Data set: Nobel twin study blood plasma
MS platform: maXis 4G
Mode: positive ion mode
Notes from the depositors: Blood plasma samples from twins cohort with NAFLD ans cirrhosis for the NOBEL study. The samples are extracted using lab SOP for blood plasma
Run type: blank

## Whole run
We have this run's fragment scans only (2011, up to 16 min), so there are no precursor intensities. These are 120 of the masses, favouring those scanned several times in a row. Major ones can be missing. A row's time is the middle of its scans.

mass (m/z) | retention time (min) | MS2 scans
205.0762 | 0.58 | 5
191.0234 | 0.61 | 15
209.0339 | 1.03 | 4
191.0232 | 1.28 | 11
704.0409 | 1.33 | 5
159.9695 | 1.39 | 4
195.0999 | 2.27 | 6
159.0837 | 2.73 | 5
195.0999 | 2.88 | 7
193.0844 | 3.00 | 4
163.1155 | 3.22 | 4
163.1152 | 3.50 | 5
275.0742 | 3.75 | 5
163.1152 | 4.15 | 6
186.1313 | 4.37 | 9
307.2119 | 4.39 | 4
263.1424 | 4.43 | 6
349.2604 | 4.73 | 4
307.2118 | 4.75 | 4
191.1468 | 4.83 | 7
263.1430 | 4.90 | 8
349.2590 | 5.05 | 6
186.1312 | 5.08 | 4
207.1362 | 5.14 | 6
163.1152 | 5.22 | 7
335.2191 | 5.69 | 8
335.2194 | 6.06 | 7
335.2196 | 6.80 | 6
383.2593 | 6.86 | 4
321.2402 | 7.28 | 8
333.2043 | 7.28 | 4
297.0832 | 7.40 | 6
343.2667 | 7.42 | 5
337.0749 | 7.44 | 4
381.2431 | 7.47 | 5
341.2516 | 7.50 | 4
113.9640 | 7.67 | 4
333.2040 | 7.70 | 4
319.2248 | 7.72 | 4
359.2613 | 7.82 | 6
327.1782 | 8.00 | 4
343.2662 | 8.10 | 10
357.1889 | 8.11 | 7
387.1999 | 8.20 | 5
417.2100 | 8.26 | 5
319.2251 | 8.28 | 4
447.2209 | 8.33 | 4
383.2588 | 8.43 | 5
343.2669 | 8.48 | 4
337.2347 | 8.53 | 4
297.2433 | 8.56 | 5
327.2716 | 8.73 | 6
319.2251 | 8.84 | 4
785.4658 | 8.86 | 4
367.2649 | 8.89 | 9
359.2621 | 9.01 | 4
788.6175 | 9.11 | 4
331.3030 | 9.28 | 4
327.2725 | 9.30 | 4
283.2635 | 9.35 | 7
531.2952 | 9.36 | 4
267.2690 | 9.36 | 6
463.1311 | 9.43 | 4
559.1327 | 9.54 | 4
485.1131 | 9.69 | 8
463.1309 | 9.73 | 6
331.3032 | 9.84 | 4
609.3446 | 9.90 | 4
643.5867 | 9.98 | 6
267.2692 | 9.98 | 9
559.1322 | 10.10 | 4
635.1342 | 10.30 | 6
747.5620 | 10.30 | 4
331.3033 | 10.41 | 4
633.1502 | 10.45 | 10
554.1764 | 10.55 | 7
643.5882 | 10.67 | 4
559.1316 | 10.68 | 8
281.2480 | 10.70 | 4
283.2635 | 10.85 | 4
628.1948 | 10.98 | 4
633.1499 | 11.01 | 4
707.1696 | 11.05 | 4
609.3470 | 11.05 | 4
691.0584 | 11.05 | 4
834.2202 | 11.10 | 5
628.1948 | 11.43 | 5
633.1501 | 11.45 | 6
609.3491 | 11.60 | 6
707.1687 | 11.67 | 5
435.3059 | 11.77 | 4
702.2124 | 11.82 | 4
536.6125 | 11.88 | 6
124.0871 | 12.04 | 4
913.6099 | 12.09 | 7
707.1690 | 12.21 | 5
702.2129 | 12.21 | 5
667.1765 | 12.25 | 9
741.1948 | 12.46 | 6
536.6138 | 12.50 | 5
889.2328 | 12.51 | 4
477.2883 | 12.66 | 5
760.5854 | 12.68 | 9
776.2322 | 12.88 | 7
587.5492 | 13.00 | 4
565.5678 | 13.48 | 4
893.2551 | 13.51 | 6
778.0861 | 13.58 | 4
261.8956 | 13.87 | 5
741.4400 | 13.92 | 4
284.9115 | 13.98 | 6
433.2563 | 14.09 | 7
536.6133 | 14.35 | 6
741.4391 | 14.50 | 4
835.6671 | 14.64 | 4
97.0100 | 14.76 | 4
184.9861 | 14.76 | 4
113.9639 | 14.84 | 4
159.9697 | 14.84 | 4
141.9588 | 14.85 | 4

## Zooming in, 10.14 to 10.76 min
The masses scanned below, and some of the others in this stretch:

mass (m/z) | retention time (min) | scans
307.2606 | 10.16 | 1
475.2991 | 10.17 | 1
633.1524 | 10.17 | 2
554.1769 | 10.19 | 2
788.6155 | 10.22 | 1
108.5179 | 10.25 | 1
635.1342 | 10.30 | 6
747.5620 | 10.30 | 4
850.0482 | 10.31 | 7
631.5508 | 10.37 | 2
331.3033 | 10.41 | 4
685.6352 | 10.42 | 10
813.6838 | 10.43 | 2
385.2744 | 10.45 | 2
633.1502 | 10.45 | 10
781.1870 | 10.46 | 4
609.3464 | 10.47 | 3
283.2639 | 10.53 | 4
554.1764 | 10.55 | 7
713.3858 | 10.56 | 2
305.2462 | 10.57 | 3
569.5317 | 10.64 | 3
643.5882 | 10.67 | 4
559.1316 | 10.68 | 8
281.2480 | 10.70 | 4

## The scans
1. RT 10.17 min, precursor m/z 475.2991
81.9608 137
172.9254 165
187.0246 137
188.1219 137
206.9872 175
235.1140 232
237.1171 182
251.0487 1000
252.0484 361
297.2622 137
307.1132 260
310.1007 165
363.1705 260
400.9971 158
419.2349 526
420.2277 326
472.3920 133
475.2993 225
Precursor loses C4H8 to 419.2349. Best ion formula, uncertain: C28H44O4P+. This scan alone may not settle the call. Much of the strong signal is not assigned to this ion.

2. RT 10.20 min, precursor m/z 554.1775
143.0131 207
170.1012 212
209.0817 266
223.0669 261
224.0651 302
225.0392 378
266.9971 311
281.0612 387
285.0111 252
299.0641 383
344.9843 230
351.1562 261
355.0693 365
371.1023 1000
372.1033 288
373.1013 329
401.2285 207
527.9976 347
Likely siloxane background ion. This scan alone may not settle the call. Confidence 0.93.

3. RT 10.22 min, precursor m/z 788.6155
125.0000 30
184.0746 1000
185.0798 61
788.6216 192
PC 36:1, C44H86NO8P, [M+H]+; phosphatidylcholine by its class-specific fragments.

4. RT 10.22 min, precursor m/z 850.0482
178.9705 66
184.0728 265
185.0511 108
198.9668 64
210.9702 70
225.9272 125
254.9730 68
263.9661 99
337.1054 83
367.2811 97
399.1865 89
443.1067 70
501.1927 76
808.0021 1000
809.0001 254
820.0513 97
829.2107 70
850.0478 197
Precursor loses C3H6 to 808.0021.

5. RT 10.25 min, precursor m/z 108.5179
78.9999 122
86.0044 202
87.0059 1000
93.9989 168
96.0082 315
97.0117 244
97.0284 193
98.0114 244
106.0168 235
Unassigned.

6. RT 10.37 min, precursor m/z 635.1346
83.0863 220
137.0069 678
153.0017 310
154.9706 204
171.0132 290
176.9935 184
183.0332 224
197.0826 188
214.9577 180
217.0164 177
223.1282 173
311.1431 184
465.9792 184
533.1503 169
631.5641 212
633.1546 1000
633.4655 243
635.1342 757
Fragments with one fitting formula: 83.0863 C6H11+.

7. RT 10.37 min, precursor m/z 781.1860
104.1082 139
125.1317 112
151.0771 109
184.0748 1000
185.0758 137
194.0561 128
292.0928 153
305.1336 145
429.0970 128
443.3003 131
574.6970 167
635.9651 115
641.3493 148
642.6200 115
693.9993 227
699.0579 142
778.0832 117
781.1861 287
Fragments with one fitting formula: 125.1317 C9H17+.

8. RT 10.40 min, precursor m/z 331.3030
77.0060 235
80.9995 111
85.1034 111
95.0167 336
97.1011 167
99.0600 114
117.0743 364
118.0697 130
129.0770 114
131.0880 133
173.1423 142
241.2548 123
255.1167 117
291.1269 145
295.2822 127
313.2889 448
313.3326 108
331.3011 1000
Precursor loses 2 H2O to 295.2822. Fragments with one fitting formula: 97.1011 C7H13+.

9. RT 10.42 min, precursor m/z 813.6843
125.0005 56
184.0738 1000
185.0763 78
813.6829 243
Assigned product ions: 184.0738 C5H15NO4P+, 125.0005 C2H6O4P+. Lipid: SM 42:2;O2 (C47H93N2O6P, [M+H]+). Sum composition; the individual chains are not resolved.

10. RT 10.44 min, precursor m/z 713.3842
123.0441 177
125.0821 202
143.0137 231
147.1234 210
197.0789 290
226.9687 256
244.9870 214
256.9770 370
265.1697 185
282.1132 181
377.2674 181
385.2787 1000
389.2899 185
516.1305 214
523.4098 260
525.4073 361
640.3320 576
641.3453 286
Fragments with one fitting formula: 147.1234 C5H15N4O+, 125.0821 C5H9N4+, 123.0441 C7H7O2+.

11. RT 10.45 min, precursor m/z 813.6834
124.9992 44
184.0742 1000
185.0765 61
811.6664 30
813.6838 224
Assigned product ions: 184.0742 C5H15NO4P+, 124.9992 C2H6O4P+. Lipid: SM 42:2;O2 (C47H93N2O6P, [M+H]+). Only the total of carbons and double bonds is known.

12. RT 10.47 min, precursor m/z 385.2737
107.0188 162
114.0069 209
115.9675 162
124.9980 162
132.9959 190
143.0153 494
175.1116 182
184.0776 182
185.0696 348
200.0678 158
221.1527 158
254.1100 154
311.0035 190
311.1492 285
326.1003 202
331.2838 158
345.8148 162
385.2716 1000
Assigned product ions: 221.1527 C14H21O2+, 175.1116 C12H15O+. Best ion formula, uncertain: C25H37O3+. Much of the strong signal is not assigned to this ion.

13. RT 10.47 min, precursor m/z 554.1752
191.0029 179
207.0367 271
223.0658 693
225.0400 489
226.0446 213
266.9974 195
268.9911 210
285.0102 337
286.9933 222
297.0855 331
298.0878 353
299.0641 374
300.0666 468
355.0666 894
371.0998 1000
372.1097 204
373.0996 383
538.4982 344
Likely siloxane background ion. This scan alone may not settle the call. Confidence 0.93.

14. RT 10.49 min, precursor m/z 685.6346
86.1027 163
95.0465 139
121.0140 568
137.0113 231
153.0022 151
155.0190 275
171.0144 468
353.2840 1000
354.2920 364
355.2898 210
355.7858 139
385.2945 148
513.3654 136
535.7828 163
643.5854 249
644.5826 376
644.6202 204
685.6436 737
Precursor loses C3H6 to 643.5854.

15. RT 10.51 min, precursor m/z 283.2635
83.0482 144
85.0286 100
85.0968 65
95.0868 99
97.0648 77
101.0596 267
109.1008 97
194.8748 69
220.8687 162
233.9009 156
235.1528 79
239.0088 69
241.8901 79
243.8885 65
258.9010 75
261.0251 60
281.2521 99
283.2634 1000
Assigned ions: 101.0596 C5H9O2+, 85.0286 C4H5O2+, 83.0482 C5H7O+. The ion is C18H35O2+.

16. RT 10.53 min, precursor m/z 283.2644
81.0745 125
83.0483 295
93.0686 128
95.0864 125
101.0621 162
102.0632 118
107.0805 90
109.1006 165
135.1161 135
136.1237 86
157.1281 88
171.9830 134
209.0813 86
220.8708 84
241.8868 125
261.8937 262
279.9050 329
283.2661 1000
Fragments with one fitting formula: 109.1006 C8H13+.

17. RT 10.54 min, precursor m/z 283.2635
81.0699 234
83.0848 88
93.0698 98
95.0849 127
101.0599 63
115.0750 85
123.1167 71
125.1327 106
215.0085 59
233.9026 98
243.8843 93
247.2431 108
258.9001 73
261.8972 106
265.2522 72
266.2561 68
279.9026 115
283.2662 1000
Precursor loses H2O to 265.2522, 2 H2O to 247.2431. Fragments with one fitting formula: 125.1327 C9H17+, 123.1167 C9H15+, 95.0849 C7H11+, 83.0848 C6H11+, 81.0699 C6H9+.

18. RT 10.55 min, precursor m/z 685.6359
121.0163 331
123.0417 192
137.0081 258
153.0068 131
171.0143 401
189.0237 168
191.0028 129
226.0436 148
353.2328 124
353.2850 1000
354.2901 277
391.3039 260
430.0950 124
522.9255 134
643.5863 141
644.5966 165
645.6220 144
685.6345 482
Precursor loses C3H6 to 643.5863.

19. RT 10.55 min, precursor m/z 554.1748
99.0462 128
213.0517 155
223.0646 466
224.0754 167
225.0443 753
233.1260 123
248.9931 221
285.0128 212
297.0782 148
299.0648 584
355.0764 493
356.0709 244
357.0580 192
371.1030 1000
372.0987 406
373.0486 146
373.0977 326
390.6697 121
Likely siloxane background ion. This scan alone may not settle the call. Confidence 0.93.

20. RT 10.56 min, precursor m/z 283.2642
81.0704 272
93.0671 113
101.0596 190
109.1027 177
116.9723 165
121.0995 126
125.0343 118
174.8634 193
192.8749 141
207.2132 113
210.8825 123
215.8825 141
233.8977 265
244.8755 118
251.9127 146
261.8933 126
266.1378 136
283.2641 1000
Assigned ions: 101.0596 C5H9O2+, 81.0704 C6H9+. Best ion formula, uncertain: C18H35O2+. Much of the strong signal is not assigned to this ion.

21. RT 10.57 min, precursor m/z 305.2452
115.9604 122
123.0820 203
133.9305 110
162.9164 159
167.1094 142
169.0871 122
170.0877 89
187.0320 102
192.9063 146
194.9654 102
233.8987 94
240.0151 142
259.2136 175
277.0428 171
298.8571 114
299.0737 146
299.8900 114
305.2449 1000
The ion is C18H34NaO2+. This ion alone may not settle the call. Much of the strong signal is not assigned to this ion.

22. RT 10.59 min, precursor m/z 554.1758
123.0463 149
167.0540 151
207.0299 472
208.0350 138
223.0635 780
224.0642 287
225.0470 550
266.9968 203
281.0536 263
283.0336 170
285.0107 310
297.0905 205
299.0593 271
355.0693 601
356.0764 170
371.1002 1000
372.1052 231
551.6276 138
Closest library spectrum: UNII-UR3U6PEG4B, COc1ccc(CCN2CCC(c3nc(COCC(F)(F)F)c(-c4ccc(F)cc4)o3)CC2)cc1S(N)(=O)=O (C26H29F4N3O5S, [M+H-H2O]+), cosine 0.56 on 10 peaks; too weak to name it.

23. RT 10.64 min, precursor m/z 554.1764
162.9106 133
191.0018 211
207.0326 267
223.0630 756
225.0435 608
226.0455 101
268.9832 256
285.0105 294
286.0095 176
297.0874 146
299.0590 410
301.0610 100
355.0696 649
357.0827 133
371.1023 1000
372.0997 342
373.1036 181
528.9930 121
Likely siloxane background ion. Confidence 0.95.

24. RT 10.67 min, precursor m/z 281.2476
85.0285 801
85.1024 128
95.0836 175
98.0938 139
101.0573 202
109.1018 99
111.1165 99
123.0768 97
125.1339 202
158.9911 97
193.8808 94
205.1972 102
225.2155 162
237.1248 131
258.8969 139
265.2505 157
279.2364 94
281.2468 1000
Best ion formula, uncertain: C18H33O2+.

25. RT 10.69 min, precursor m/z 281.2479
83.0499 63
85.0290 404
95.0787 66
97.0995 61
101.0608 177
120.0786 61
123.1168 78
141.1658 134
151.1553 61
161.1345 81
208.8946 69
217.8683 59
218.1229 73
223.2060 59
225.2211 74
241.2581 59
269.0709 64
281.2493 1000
Assigned product ions: 123.1168 C9H15+, 85.0290 C4H5O2+. Best ion formula, uncertain: C18H33O2+.

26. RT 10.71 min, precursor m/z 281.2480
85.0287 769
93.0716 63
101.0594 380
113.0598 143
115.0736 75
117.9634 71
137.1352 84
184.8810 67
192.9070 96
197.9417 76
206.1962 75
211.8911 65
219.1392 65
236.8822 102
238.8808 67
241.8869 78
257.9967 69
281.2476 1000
Fragment formulas: 113.0598 C6H9O2+, 101.0594 C5H9O2+, 85.0287 C4H5O2+. Best ion formula, uncertain: C18H33O2+. Confidence 0.86.

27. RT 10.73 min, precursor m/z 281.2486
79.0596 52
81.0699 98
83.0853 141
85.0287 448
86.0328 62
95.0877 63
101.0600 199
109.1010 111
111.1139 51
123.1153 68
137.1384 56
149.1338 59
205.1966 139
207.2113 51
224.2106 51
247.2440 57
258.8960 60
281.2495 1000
Fragments with one fitting formula: 109.1010 C8H13+, 101.0600 C5H9O2+, 85.0287 C4H5O2+, 83.0853 C6H11+, 81.0699 C6H9+. Formula candidates: C18H33O2+ 0.33.

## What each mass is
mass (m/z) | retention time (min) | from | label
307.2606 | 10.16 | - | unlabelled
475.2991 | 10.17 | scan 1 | tentatively C28H44O4P+ (the spectrum may be mixed)
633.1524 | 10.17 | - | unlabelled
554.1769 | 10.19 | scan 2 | probably a siloxane background ion
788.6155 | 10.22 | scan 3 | PC 36:1, C44H86NO8P [M+H]+
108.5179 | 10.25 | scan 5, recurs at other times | unlabelled (perhaps background, or a peak's tail)
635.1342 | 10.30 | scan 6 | unlabelled
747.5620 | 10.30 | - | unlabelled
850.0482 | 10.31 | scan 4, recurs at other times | unlabelled (perhaps background, or a peak's tail)
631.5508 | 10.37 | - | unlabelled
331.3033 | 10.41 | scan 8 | unlabelled
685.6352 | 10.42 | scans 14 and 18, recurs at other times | unlabelled (perhaps background, or a peak's tail)
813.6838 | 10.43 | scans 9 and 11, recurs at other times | SM 42:2;O2, C47H93N2O6P [M+H]+ (perhaps background, or a peak's tail)
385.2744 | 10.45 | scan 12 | tentatively C25H37O3+ (the spectrum may be mixed)
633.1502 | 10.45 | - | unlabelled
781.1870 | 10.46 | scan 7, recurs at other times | unlabelled (perhaps background, or a peak's tail)
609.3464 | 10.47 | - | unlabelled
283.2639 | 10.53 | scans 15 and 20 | probably C18H35O2+
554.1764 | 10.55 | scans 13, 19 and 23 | probably a siloxane background ion
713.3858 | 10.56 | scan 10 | unlabelled
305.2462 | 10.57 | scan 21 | probably C18H34NaO2+ (the spectrum may be mixed)
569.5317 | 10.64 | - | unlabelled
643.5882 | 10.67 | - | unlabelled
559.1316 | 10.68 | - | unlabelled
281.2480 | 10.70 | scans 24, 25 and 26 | tentatively C18H33O2+